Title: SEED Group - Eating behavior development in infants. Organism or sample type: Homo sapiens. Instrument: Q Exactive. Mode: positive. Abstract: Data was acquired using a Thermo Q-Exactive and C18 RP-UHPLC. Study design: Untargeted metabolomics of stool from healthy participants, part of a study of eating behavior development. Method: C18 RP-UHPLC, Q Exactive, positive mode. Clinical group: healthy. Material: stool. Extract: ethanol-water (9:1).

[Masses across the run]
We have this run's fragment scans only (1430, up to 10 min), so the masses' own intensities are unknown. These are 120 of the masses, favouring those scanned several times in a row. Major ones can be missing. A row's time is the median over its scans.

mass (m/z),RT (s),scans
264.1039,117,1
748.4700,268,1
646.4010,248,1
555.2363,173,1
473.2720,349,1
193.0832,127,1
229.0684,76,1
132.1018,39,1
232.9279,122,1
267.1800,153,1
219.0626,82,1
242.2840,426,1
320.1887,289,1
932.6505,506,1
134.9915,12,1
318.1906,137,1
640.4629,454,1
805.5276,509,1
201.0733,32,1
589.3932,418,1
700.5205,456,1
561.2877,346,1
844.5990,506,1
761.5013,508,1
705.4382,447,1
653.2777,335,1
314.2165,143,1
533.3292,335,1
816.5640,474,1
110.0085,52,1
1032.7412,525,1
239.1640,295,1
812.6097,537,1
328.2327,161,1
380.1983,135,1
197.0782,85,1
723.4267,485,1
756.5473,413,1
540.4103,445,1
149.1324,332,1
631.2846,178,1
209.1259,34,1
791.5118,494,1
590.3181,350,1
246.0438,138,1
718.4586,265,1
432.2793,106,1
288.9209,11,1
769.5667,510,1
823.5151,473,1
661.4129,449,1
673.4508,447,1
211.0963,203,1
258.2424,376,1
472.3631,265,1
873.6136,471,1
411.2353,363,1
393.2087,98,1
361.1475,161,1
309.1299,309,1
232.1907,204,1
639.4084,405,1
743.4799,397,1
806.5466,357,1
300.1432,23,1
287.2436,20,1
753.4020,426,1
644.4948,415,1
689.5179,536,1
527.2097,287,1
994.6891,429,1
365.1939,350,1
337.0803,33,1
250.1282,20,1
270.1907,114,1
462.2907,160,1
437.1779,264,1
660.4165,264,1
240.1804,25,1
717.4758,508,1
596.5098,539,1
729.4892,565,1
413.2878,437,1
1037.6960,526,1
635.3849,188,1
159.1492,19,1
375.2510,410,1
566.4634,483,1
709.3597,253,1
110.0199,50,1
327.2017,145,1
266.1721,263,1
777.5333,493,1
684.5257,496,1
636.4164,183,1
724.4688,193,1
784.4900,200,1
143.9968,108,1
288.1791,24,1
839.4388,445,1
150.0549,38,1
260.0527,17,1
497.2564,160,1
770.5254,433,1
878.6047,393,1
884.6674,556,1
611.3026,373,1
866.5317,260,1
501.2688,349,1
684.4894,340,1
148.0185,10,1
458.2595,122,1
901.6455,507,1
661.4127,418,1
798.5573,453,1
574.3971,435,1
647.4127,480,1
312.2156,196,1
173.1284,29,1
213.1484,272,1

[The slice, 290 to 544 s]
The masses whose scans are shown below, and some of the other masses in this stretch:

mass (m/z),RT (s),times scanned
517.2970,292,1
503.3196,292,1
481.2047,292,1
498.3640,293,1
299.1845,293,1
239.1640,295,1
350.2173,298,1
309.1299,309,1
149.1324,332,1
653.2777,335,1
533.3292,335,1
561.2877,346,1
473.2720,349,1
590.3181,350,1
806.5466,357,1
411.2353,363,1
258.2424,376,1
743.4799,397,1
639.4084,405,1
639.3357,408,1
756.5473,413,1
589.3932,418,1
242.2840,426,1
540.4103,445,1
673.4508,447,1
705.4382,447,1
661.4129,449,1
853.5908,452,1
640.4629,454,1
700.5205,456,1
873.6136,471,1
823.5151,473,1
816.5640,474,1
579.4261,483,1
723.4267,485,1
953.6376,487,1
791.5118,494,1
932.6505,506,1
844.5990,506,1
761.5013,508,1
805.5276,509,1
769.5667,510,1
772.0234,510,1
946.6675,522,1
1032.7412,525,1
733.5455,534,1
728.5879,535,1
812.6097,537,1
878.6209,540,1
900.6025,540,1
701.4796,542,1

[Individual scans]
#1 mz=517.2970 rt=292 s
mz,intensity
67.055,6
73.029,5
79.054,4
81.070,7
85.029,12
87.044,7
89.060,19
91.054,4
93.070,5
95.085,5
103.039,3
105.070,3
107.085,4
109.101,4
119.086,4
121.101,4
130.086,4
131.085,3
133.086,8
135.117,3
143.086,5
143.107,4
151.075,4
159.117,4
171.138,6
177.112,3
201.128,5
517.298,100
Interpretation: Low-mass fragments fit 171.138 C10H19O2+, 159.117 C12H15+, 143.107 C8H15O2+, 143.086 C11H11+, 135.117 C10H15+, 131.085 C10H11+, 130.086 C6H12NO2+, 121.101 C9H13+, 119.086 C9H11+, 109.101 C8H13+, 107.085 C8H11+, 105.070 C8H9+, 103.039 C4H7O3+, 95.085 C7H11+, 93.070 C7H9+, 91.054 C7H7+, 89.060 C4H9O2+, 87.044 C4H7O2+, 85.029 C4H5O2+, 81.070 C6H9+, 79.054 C6H7+, 73.029 C3H5O2+, 67.055 C5H7+. Formula: undetermined. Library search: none.

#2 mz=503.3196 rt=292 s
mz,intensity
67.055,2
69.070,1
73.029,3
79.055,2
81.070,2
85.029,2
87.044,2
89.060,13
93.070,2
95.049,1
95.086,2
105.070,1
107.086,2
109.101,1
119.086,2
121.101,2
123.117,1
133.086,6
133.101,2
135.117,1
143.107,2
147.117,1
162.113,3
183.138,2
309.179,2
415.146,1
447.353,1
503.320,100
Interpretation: Ion C24H48NaO9+, likely [M+Na]+ of C24H48O9; structure open. Confidence 0.91. Likely class: Fatty Acyls. Another ion of the same compound would help confirm this.
Peaks:
  67.055 C5H7+
  69.070 C5H9+
  73.029 C3H5O2+
  79.055 C6H7+
  81.070 C6H9+
  85.029 C4H5O2+
  87.044 C4H7O2+
  89.060 C4H9O2+
  93.070 C7H9+
  95.049 C6H7O+
  95.086 C7H11+
  105.070 C8H9+
  107.086 C8H11+
  109.101 C8H13+
  119.086 C9H11+
  121.101 C9H13+
  123.117 C9H15+
  135.117 C10H15+
  143.107 C8H15O2+
  147.117 C11H15+
  183.138 C11H19O2+
  503.320 precursor

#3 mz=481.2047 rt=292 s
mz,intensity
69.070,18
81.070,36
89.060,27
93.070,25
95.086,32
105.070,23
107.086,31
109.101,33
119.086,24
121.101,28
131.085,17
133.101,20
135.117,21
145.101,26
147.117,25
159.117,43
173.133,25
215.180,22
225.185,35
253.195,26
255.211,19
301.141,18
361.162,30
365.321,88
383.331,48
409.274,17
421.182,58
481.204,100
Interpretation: Ion C22H34NaO10+, likely [M+Na]+ of C22H34O10; structure open. Confidence 0.95.
Peaks:
  69.070 C5H9+
  81.070 C6H9+
  89.060 C4H9O2+
  93.070 C7H9+
  95.086 C7H11+
  105.070 C8H9+
  107.086 C8H11+
  109.101 C8H13+
  119.086 C9H11+
  121.101 C9H13+
  131.085 C10H11+
  135.117 C10H15+
  145.101 C11H13+
  147.117 C11H15+
  159.117 C12H15+
  173.133 C13H17+
  215.180 C16H23+
  225.185 C14H25O2+
  253.195 C19H25+
  255.211 C19H27+
  301.141 C16H22NaO4+
  361.162 C18H26NaO6+
  421.182 C20H30NaO8+ loss of C2H4O2
  481.204 precursor

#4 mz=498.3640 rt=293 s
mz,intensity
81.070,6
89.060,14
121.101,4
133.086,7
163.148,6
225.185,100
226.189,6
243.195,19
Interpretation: Comes out with scan 2, and the two masses fit one molecule, C24H48O9, as [M+Na]+ there and [M+NH4]+ here. That would make the ion C24H52NO9+.
Peaks:
  81.070 C6H9+
  89.060 C4H9O2+
  121.101 C9H13+
  163.148 C12H19+
  225.185 C14H25O2+
  243.195 C14H27O3+

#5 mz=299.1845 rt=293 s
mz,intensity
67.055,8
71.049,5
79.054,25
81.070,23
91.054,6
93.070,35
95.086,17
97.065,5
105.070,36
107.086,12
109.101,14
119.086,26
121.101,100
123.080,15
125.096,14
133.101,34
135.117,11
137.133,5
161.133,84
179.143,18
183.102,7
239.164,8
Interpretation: Ion C16H27O5+, likely [M+H]+ of C16H26O5; structure open. Confidence 0.75.
Peaks:
  67.055 C5H7+
  71.049 C4H7O+
  79.054 C6H7+
  81.070 C6H9+
  91.054 C7H7+
  93.070 C7H9+
  95.086 C7H11+
  97.065 C6H9O+
  105.070 C8H9+
  107.086 C8H11+
  109.101 C8H13+
  119.086 C9H11+
  121.101 C9H13+
  123.080 C8H11O+
  125.096 C8H13O+
  135.117 C10H15+
  137.133 C10H17+
  161.133 C12H17+
  179.143 C12H19O+
  183.102 C10H15O3+
  239.164 C14H23O3+ loss of C2H4O2

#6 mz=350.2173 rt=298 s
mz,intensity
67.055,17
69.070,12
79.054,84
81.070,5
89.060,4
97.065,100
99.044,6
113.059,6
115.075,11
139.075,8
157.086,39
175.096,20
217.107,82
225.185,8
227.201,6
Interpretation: Ion C16H32NO7+, likely [M+NH4]+ of C16H28O7; structure open. Confidence 0.93.
Peaks:
  67.055 C5H7+
  69.070 C5H9+
  79.054 C6H7+
  81.070 C6H9+
  89.060 C4H9O2+
  97.065 C6H9O+
  99.044 C5H7O2+
  113.059 C6H9O2+
  115.075 C6H11O2+
  139.075 C8H11O2+
  157.086 C8H13O3+
  175.096 C8H15O4+
  217.107 C10H17O5+
  225.185 C14H25O2+
  227.201 C14H27O2+

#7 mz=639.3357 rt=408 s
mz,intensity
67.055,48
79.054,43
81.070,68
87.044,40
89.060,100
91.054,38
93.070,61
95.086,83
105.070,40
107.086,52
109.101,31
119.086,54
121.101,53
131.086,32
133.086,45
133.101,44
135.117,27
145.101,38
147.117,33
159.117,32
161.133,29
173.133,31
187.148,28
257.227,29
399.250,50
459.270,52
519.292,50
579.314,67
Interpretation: Losses from the precursor: C2H4O2 to 579.314. Low-mass fragments fit 173.133 C13H17+, 161.133 C12H17+, 159.117 C12H15+, 147.117 C11H15+, 145.101 C11H13+, 135.117 C10H15+, 131.086 C10H11+, 121.101 C9H13+, 119.086 C9H11+, 109.101 C8H13+, 107.086 C8H11+, 105.070 C8H9+, 95.086 C7H11+, 93.070 C7H9+, 91.054 C7H7+, 89.060 C4H9O2+, 87.044 C4H7O2+, 81.070 C6H9+, 79.054 C6H7+, 67.055 C5H7+. Formula candidates: C31H52NaO12+ 0.14. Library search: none.

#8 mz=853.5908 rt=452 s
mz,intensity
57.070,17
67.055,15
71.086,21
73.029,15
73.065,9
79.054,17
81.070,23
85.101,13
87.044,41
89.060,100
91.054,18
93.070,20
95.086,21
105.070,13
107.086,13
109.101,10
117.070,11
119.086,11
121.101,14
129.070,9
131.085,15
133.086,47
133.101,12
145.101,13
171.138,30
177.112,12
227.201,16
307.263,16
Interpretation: Low-mass fragments fit 171.138 C10H19O2+, 145.101 C11H13+, 131.085 C10H11+, 129.070 C10H9+, 121.101 C9H13+, 119.086 C9H11+, 117.070 C9H9+, 109.101 C8H13+, 107.086 C8H11+, 105.070 C8H9+, 95.086 C7H11+, 93.070 C7H9+, 91.054 C7H7+, 89.060 C4H9O2+, 87.044 C4H7O2+, 85.101 C6H13+, 81.070 C6H9+, 79.054 C6H7+, 73.065 C4H9O+, 73.029 C3H5O2+, 71.086 C5H11+, 67.055 C5H7+, 57.070 C4H9+. Formula: undetermined. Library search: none.

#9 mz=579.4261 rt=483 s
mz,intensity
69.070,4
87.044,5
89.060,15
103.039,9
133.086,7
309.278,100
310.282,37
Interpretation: Low-mass fragments fit 103.039 C4H7O3+, 89.060 C4H9O2+, 87.044 C4H7O2+. Formula: undetermined. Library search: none.

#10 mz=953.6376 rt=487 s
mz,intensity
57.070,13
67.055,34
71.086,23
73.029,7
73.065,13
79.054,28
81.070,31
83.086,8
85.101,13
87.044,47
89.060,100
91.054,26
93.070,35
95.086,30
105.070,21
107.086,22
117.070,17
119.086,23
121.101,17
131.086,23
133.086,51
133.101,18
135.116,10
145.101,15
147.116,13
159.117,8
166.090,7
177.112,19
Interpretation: Low-mass fragments fit 159.117 C12H15+, 147.116 C11H15+, 145.101 C11H13+, 131.086 C10H11+, 121.101 C9H13+, 119.086 C9H11+, 117.070 C9H9+, 107.086 C8H11+, 105.070 C8H9+, 95.086 C7H11+, 93.070 C7H9+, 91.054 C7H7+, 89.060 C4H9O2+, 87.044 C4H7O2+, 85.101 C6H13+, 83.086 C6H11+, 81.070 C6H9+, 79.054 C6H7+, 73.065 C4H9O+, 73.029 C3H5O2+, 71.086 C5H11+, 67.055 C5H7+, 57.070 C4H9+. Formula: undetermined. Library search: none.

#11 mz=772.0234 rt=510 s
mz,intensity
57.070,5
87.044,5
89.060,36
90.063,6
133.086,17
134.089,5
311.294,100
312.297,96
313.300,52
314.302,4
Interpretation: Low-mass fragments fit 89.060 C4H9O2+. Formula: undetermined. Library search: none.

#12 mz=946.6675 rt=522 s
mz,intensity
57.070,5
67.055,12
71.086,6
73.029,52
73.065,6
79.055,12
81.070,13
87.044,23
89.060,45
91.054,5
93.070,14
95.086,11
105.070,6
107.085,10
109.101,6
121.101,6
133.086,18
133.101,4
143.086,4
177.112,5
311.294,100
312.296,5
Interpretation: Low-mass fragments fit 121.101 C9H13+, 109.101 C8H13+, 107.085 C8H11+, 105.070 C8H9+, 95.086 C7H11+, 93.070 C7H9+, 89.060 C4H9O2+, 87.044 C4H7O2+, 81.070 C6H9+, 79.055 C6H7+, 73.065 C4H9O+, 73.029 C3H5O2+, 71.086 C5H11+, 67.055 C5H7+. Formula: undetermined. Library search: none.

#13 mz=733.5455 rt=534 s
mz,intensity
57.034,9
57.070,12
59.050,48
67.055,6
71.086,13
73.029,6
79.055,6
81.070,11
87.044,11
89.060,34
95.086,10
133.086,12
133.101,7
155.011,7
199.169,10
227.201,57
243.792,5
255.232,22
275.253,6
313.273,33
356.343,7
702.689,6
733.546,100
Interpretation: Ion formula probably C38H78NaO11+. Another ion of the same compound would help confirm this. Confidence 0.52.
Peaks:
  57.034 C3H5O+
  57.070 C4H9+
  59.050 C3H7O+
  67.055 C5H7+
  71.086 C5H11+
  73.029 C3H5O2+
  79.055 C6H7+
  81.070 C6H9+
  87.044 C4H7O2+
  95.086 C7H11+
  199.169 C12H23O2+
  227.201 C14H27O2+
  255.232 C16H31O2+
  313.273 C19H37O3+
  356.343 C26H44+•
  733.546 precursor

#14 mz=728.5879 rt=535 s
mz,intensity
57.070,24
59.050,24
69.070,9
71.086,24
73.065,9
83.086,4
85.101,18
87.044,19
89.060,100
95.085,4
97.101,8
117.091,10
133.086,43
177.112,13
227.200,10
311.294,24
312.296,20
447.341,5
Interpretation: Tentatively CCCCCCCCCCCCCCCCCCOCCOCCOCCOCCOCCOCCOCCOCCOCCOCCO or a related isomer (C38H78O11, [M+NH4]+). Confidence 0.67. Likely class: Organooxygen compounds.
Peaks:
  57.070 C4H9+
  59.050 C3H7O+
  69.070 C5H9+
  71.086 C5H11+
  73.065 C4H9O+
  83.086 C6H11+
  85.101 C6H13+
  87.044 C4H7O2+
  95.085 C7H11+
  97.101 C7H13+
  117.091 C6H13O2+
  227.200 C14H27O2+
  311.294 C20H39O2+

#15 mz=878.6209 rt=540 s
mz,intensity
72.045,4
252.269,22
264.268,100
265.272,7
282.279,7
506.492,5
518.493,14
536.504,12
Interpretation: A weak lead: Hex2Cer 34:1;O3, C46H87NO14, [M+H]+. Confidence 0.72.
Peaks:
  72.045 C3H6NO+
  252.269 C17H34N+
  264.268 C18H34N+
  282.279 C18H36NO+
  506.492 C33H64NO2+
  518.493 C34H64NO2+
  536.504 C34H66NO3+

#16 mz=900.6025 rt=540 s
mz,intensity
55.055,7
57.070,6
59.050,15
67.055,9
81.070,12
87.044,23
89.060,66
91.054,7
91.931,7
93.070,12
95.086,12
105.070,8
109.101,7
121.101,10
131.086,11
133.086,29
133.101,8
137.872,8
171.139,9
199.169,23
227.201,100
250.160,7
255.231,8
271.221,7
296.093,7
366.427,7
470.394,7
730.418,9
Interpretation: Comes out with scan 15, and the two masses fit one molecule, C46H87NO14, as [M+H]+ there and [M+Na]+ here. A weak lead: Hex2Cer 34:1;O3, C46H87NO14, [M+Na]+. Another ion of the same compound would help confirm this. Confidence 0.69.
Peaks:
  55.055 C4H7+
  57.070 C4H9+
  59.050 C3H7O+
  67.055 C5H7+
  81.070 C6H9+
  87.044 C4H7O2+
  89.060 C4H9O2+
  91.054 C7H7+
  93.070 C7H9+
  95.086 C7H11+
  105.070 C8H9+
  109.101 C8H13+
  121.101 C9H13+
  131.086 C10H11+
  199.169 C12H23O2+
  227.201 C14H27O2+
  255.231 C16H31O2+

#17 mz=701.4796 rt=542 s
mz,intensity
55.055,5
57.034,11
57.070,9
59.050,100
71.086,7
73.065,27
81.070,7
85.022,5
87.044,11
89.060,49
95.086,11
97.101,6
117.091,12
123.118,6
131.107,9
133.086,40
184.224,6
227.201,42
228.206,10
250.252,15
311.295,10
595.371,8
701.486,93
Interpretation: Low-mass fragments fit 131.107 C7H15O2+, 117.091 C6H13O2+, 97.101 C7H13+, 95.086 C7H11+, 89.060 C4H9O2+, 87.044 C4H7O2+, 81.070 C6H9+, 73.065 C4H9O+, 71.086 C5H11+, 59.050 C3H7O+, 57.070 C4H9+, 57.034 C3H5O+, 55.055 C4H7+. Formula candidates: C33H69N2O13+ 0.09. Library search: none.

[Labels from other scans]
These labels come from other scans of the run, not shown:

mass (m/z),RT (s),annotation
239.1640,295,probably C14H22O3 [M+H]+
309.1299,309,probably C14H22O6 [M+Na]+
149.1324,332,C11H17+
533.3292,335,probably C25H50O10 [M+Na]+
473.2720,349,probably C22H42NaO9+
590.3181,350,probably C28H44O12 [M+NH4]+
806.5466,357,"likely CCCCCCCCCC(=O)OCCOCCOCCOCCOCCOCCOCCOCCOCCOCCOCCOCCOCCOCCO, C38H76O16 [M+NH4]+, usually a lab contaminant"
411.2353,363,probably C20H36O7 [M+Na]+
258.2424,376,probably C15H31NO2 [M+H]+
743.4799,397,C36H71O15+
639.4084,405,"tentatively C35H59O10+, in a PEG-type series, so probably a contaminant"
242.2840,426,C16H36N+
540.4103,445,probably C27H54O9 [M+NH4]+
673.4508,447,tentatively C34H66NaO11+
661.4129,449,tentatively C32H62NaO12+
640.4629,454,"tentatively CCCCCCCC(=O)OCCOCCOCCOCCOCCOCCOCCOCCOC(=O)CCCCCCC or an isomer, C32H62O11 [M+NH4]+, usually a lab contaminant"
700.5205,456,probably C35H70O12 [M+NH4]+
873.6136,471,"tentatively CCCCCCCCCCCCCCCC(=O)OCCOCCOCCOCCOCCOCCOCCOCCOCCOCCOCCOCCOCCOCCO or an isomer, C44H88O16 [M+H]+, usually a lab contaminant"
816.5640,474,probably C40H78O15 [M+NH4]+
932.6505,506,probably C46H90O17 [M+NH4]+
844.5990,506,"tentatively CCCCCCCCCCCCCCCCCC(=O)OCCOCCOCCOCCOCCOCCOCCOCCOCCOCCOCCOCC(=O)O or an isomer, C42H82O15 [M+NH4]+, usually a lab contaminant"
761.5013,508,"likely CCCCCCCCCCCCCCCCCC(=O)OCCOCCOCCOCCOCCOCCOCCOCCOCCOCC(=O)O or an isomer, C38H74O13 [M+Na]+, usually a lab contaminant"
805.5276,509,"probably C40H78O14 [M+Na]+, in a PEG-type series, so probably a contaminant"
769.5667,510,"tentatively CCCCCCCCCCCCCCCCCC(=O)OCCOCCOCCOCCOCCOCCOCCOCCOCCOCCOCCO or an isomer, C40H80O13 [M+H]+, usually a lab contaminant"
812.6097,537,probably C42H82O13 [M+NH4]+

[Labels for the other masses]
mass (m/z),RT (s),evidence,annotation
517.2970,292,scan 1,unlabelled
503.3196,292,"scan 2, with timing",probably [M+Na]+ of the molecule that gives 498.3640 (C24H48O9)
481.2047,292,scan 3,probably C22H34O10 [M+Na]+
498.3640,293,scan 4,probably C24H48O9 [M+NH4]+
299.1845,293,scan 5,probably C16H26O5 [M+H]+
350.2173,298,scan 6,probably C16H28O7 [M+NH4]+
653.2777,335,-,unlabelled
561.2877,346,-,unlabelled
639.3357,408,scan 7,unlabelled
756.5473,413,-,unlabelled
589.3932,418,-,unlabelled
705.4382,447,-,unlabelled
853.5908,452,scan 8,unlabelled
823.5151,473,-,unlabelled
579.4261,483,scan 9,unlabelled
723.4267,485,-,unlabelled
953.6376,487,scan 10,unlabelled
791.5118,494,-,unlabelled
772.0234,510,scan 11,unlabelled
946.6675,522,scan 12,unlabelled
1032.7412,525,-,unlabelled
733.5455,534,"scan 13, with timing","probably [M+Na]+ of the molecule that gives 728.5879 (C38H78O11), usually a lab contaminant"
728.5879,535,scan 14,"tentatively CCCCCCCCCCCCCCCCCCOCCOCCOCCOCCOCCOCCOCCOCCOCCOCCO or an isomer, C38H78O11 [M+NH4]+, usually a lab contaminant"
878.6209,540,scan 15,"tentatively Hex2Cer 34:1;O3, C46H87NO14 [M+H]+"
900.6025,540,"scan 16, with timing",probably [M+Na]+ of the molecule that gives 878.6209 (tentatively Hex2Cer 34:1;O3)
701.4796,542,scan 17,unlabelled

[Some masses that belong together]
- At 293 s, 2 masses probably come from one molecule, C24H48O9: 498.3640 [M+NH4]+ and 503.3196 [M+Na]+.
- At 535 s, 2 masses probably come from one molecule, tentatively CCCCCCCCCCCCCCCCCCOCCOCCOCCOCCOCCOCCOCCOCCOCCOCCO or an isomer (C38H78O11), usually a lab contaminant: 728.5879 [M+NH4]+ and 733.5455 [M+Na]+.
- At 540 s, 2 masses probably come from one molecule, tentatively Hex2Cer 34:1;O3 (C46H87NO14): 878.6209 [M+H]+ and 900.6025 [M+Na]+.